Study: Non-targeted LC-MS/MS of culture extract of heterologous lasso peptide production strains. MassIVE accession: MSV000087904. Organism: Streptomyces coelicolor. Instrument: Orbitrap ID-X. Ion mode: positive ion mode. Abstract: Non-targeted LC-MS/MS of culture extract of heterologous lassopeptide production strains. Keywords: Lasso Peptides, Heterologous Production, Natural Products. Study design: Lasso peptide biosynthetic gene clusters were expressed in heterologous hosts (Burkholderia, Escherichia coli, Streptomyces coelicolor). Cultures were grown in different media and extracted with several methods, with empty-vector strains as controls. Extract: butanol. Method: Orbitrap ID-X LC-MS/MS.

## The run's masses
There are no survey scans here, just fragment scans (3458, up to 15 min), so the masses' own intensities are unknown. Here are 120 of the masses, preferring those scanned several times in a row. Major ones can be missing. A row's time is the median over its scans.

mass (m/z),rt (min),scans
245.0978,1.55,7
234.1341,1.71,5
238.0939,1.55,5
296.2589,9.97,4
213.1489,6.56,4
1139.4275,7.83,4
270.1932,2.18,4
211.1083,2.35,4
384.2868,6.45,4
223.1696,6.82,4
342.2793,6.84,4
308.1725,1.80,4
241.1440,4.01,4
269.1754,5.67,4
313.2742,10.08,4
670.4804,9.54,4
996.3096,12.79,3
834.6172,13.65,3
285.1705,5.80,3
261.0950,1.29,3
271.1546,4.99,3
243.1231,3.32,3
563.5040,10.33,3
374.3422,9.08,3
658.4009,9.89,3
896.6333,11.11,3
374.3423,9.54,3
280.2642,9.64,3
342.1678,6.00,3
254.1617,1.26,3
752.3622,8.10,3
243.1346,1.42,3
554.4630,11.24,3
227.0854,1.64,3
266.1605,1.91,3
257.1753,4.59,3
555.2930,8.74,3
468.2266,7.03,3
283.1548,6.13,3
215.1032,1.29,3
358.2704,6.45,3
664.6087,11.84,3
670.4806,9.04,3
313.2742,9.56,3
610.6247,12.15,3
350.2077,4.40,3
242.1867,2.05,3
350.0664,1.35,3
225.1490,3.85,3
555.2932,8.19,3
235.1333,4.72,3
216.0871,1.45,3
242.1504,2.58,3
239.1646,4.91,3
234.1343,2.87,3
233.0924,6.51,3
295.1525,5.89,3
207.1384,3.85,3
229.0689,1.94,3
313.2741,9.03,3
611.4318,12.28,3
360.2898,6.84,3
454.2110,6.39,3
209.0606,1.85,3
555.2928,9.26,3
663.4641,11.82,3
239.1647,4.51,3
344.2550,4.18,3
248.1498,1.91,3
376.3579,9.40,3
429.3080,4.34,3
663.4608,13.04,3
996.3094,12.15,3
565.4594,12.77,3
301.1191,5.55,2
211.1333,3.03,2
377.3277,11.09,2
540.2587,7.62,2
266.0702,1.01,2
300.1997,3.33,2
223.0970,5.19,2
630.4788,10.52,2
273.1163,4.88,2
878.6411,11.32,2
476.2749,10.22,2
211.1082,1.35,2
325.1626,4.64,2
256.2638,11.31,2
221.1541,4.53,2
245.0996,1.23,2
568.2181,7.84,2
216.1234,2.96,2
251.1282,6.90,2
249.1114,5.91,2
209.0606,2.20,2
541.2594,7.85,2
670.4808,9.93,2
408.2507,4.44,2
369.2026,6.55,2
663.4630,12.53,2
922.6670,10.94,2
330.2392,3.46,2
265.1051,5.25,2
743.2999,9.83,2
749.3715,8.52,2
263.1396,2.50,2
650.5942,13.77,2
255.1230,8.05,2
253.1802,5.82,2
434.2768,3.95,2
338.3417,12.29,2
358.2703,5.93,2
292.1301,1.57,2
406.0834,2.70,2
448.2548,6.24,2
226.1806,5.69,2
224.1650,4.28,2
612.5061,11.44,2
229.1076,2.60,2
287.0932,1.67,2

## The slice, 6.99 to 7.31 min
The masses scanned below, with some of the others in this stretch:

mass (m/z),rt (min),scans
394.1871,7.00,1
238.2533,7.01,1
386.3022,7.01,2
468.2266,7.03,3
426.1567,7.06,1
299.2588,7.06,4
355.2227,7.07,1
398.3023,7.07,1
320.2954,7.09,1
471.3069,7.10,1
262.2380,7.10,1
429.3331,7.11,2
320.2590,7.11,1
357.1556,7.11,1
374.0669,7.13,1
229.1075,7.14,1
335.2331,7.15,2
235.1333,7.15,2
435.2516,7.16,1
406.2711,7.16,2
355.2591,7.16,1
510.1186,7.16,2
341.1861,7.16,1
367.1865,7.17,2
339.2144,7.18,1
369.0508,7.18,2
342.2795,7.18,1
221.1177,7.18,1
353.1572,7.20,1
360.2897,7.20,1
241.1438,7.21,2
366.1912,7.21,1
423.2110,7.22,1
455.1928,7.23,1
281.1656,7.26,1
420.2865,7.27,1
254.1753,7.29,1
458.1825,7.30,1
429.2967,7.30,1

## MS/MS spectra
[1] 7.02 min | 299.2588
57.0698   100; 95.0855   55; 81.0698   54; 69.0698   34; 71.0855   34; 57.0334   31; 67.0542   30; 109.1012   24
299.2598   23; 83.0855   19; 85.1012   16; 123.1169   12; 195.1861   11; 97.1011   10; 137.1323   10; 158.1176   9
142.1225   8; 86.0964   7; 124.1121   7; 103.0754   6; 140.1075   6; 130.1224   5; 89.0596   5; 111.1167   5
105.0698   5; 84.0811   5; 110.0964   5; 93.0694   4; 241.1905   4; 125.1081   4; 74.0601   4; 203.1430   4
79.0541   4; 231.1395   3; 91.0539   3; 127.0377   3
Likely the lipid MG 15:0 (C18H36O4, [M+H-H2O]+). (p = 0.79).
Peaks: 299.2598 = precursor; 137.1323 = C10H17+; 123.1169 = C9H15+; 111.1167 = C8H15+; 109.1012 = C8H13+; 105.0698 = C8H9+; 103.0754 = C5H11O2+; 97.1011 = C7H13+; 95.0855 = C7H11+; 93.0694 = C7H9+; 85.1012 = C6H13+; 83.0855 = C6H11+; 81.0698 = C6H9+; 71.0855 = C5H11+; 69.0698 = C5H9+; 67.0542 = C5H7+; 57.0698 = C4H9+; 57.0334 = C3H5O+

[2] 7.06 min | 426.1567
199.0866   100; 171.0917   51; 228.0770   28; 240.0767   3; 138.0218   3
Ion formula C24H20N5O3+; adduct and structure open. (p = 1.00). Likely class: Diazanaphthalenes.
Peaks: 228.0770 = C12H10N3O2+; 199.0866 = C12H11N2O+; 171.0917 = C11H11N2+

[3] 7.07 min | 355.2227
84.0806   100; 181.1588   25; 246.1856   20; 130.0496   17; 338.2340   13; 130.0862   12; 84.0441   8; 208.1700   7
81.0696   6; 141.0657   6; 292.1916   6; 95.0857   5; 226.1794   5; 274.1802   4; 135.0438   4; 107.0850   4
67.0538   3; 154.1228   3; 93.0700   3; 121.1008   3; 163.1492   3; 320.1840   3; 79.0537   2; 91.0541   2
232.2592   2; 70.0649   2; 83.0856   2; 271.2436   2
Low-mass fragments fit 141.0657 C6H9N2O2+, 130.0862 C6H12NO2+, 130.0496 C5H8NO3+, 95.0857 C7H11+, 84.0806 C5H10N+, 84.0441 C4H6NO+, 81.0696 C6H9+. Candidate ion formulas, none certain: C18H31N2O5+ 0.36. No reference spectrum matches.

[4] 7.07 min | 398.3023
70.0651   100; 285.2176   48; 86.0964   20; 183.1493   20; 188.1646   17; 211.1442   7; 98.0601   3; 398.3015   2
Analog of diprotin A (CCC(C)C(N)C(=O)N1CCCC1C(=O)NC(C(=O)O)C(C)CC); mass difference +56.0626, +C4H8. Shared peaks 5, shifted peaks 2. That gives C21H39N3O4 ([M+H]+).
Peaks: 398.3015 = precursor; 285.2176 = C15H29N2O3+; 211.1442 = C11H19N2O2+; 188.1646 = C10H22NO2+; 183.1493 = C10H19N2O+; 98.0601 = C5H8NO+; 86.0964 = C5H12N+; 70.0651 = C4H8N+

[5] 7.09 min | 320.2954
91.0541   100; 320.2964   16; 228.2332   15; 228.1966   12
Ion formula C21H38NO+; adduct and structure open. (p = 1.00). Likely class: Benzene and substituted derivatives.
Peaks: 320.2964 = precursor; 91.0541 = C7H7+

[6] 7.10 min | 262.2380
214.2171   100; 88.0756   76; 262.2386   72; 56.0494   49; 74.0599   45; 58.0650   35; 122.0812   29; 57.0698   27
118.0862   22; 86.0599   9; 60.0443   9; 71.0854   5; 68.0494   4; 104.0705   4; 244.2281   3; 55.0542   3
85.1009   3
Ion formula C14H32NO3+; adduct and structure open. (p = 0.98).
Peaks: 262.2386 = precursor; 214.2171 = C13H28NO+ (CH4O2 lost); 122.0812 = C4H12NO3+; 118.0862 = C5H12NO2+; 88.0756 = C4H10NO+; 86.0599 = C4H8NO+; 74.0599 = C3H8NO+; 71.0854 = C5H11+; 60.0443 = C2H6NO+; 58.0650 = C3H8N+; 57.0698 = C4H9+; 56.0494 = C3H6N+

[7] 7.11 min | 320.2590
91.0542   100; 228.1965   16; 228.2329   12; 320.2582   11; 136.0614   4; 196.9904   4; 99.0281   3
C20H34NO2+; most likely C20H34NO2 as [M]+. No structure assigned. (p = 0.83).
Peaks: 320.2582 = precursor; 228.2329 = C14H30NO+ (C6H4O lost); 228.1965 = C13H26NO2+ (C7H8 lost); 91.0542 = C7H7+
Possible structures for C20H34NO2 [M]+ (probability): C[N+](C)(CCCCCCCCCCC(=O)O)Cc1ccccc1 (in silico), p=0.20; other, p=0.80

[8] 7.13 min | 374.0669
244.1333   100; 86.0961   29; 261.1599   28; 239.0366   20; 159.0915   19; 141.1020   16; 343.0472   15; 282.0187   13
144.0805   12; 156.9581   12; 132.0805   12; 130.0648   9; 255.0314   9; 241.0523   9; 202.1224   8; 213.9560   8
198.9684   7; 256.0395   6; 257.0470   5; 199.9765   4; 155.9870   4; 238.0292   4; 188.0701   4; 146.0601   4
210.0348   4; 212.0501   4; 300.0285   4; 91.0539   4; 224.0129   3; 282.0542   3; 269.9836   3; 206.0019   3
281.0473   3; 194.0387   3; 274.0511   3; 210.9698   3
Low-mass fragments fit 159.0915 C10H11N2+, 144.0805 C10H10N+, 141.1020 C7H13N2O+, 132.0805 C9H10N+, 130.0648 C9H8N+, 86.0961 C5H12N+. Formula: undetermined. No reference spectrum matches.

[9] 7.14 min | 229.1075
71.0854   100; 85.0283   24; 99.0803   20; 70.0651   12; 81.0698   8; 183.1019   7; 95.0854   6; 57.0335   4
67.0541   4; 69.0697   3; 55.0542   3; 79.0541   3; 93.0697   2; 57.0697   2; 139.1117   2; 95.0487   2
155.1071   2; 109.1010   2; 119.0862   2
Level 4: C11H17O5+.
Peaks: 183.1019 = C10H15O3+ (CH2O2 lost); 99.0803 = C6H11O+; 95.0854 = C7H11+; 85.0283 = C4H5O2+; 81.0698 = C6H9+; 71.0854 = C5H11+

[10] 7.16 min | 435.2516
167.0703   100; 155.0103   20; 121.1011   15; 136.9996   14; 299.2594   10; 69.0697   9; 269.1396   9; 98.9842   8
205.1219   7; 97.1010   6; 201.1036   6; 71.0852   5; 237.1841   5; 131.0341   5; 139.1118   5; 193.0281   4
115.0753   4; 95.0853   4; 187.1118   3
Candidate ion formulas, none certain: C21H40O7P+ 0.72. If right, neutral C21H39O7P, [M+H]+. If C21H40O7P+: assigned product ions: 237.1841 C15H25O2+, 205.1219 C13H17O2+, 167.0703 C9H11O3+, 155.0103 C3H8O5P+, 139.1118 C9H15O+, 136.9996 C3H6O4P+, 131.0341 C5H7O4+, 121.1011 C9H13+, 115.0753 C6H11O2+, 98.9842 H4O4P+, 97.1010 C7H13+, 95.0853 C7H11+, 71.0852 C5H11+, 69.0697 C5H9+. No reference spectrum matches.

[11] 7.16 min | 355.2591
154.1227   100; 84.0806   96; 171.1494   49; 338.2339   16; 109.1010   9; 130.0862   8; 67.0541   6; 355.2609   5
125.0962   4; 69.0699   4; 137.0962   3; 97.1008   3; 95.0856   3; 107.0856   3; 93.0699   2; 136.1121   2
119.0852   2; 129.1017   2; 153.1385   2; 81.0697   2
C19H35N2O4+; most likely C19H34N2O4 as [M+H]+. No structure assigned. (p = 0.81).
Peaks: 355.2609 = precursor; 171.1494 = C9H19N2O+; 154.1227 = C9H16NO+; 130.0862 = C6H12NO2+; 109.1010 = C8H13+; 84.0806 = C5H10N+; 67.0541 = C5H7+

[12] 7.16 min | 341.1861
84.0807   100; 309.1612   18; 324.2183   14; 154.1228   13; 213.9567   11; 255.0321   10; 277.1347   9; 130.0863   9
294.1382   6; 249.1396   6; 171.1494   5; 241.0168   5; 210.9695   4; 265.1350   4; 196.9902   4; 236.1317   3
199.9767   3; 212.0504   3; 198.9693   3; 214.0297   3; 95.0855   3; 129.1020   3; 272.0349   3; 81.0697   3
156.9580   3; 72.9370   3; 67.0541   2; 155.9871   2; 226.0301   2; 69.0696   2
C20H25N2O3+; most likely C20H24N2O3 as [M+H]+. No structure assigned. (p = 0.83).
Peaks: 171.1494 = C9H19N2O+; 154.1228 = C9H16NO+; 130.0863 = C6H12NO2+; 84.0807 = C5H10N+

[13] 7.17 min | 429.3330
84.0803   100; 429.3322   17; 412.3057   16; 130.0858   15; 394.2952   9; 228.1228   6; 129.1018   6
C23H45N2O5+; most likely C23H44N2O5 as [M+H]+. No structure assigned. (p = 0.70).
Peaks: 429.3322 = precursor; 412.3057 = C23H42NO5+ (NH3 lost); 394.2952 = C23H40NO4+ (H2O + NH3 lost); 228.1228 = C11H18NO4+; 130.0858 = C6H12NO2+; 129.1018 = C6H13N2O+; 84.0803 = C5H10N+

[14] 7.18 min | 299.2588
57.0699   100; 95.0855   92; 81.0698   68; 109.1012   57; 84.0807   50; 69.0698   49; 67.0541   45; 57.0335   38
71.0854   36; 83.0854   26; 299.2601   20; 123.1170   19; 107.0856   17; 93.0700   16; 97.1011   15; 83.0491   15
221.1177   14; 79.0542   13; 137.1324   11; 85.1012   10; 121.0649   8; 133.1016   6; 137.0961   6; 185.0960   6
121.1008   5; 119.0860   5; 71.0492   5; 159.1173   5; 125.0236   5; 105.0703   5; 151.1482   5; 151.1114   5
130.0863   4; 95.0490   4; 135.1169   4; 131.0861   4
Low-mass fragments fit 151.1482 C11H19+, 137.1324 C10H17+, 123.1170 C9H15+, 109.1012 C8H13+, 97.1011 C7H13+, 95.0855 C7H11+, 93.0700 C7H9+, 85.1012 C6H13+, 84.0807 C5H10N+, 83.0854 C6H11+, 83.0491 C5H7O+, 81.0698 C6H9+, 79.0542 C6H7+, 71.0854 C5H11+, 71.0492 C4H7O+, 69.0698 C5H9+, 67.0541 C5H7+, 57.0699 C4H9+, 57.0335 C3H5O+. Formula: undetermined. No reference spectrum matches.

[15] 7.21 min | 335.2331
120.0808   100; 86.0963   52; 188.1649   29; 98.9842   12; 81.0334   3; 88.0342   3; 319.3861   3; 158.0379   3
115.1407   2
C19H31N2O3+; most likely C19H30N2O3 as [M+H]+. No structure assigned. (p = 0.90). Likely class: Carboxylic acids and derivatives.
Peaks: 188.1649 = C10H22NO2+; 120.0808 = C8H10N+; 86.0963 = C5H12N+

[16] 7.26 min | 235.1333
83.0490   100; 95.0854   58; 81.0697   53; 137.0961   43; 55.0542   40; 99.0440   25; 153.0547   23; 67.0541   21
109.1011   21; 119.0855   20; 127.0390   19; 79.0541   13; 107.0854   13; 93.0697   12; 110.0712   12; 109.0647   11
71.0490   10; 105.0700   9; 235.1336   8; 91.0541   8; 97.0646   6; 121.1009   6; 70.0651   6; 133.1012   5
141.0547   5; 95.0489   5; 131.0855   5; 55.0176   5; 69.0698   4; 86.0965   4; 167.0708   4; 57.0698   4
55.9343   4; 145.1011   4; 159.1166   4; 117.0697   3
Ion formula C14H19O3+; adduct and structure open. (p = 1.00).
Peaks: 235.1336 = precursor; 167.0708 = C9H11O3+ (C5H8 lost); 153.0547 = C8H9O3+ (C6H10 lost); 141.0547 = C7H9O3+ (C7H10 lost); 137.0961 = C9H13O+ (C5H6O2 lost); 133.1012 = C10H13+; 131.0855 = C10H11+; 127.0390 = C6H7O3+; 121.1009 = C9H13+; 119.0855 = C9H11+; 109.1011 = C8H13+; 109.0647 = C7H9O+; 107.0854 = C8H11+; 105.0700 = C8H9+; 99.0440 = C5H7O2+; 97.0646 = C6H9O+; 95.0854 = C7H11+; 95.0489 = C6H7O+; 93.0697 = C7H9+; 91.0541 = C7H7+; 83.0490 = C5H7O+; 81.0697 = C6H9+; 79.0541 = C6H7+; 71.0490 = C4H7O+; 69.0698 = C5H9+; 67.0541 = C5H7+; 57.0698 = C4H9+; 55.0542 = C4H7+; 55.0176 = C3H3O+

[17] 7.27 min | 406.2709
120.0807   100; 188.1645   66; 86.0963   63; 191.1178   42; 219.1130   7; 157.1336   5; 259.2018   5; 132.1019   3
C22H36N3O4+; most likely C22H35N3O4 as [M+H]+. No structure assigned. (p = 1.00). Likely class: Polypeptides.
Peaks: 259.2018 = C13H27N2O3+; 219.1130 = C12H15N2O2+; 191.1178 = C11H15N2O+; 188.1645 = C10H22NO2+; 157.1336 = C8H17N2O+; 120.0807 = C8H10N+; 86.0963 = C5H12N+
Possible structures for C22H35N3O4 [M+H]+ (probability): CCCCOC(=O)C(CC(C)C)NC(=O)C(C)NC(=O)C(N)Cc1ccccc1 (in silico), p=0.14; other, p=0.86

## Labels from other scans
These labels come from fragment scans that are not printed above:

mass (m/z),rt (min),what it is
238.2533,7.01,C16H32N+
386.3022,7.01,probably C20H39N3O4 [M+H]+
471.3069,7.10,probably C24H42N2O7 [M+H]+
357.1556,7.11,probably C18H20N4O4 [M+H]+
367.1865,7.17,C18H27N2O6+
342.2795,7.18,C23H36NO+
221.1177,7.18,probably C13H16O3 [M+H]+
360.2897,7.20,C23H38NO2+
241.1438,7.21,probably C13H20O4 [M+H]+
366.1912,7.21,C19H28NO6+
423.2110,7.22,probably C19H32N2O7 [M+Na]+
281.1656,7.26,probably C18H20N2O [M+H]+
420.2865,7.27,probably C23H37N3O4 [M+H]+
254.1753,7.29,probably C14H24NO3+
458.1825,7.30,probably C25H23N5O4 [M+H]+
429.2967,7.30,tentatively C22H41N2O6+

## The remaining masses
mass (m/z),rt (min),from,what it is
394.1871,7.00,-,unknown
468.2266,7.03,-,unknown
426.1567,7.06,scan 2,C24H20N5O3+
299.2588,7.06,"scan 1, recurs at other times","likely MG 15:0, C18H36O4 [M+H-H2O]+ (perhaps background, or a peak's tail)"
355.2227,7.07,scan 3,unknown
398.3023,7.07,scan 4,probably C21H39N3O4 [M+H]+
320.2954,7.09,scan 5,C21H38NO+
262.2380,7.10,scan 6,C14H32NO3+
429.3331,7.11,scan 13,probably C23H44N2O5 [M+H]+
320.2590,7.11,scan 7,probably C20H34NO2 [M]+
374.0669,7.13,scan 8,unknown
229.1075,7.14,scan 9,C11H17O5+
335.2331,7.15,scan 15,probably C19H30N2O3 [M+H]+
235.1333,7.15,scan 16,C14H19O3+
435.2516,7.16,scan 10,unknown
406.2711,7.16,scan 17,probably C22H35N3O4 [M+H]+
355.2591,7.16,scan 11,probably C19H34N2O4 [M+H]+
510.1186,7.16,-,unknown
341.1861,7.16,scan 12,probably C20H24N2O3 [M+H]+
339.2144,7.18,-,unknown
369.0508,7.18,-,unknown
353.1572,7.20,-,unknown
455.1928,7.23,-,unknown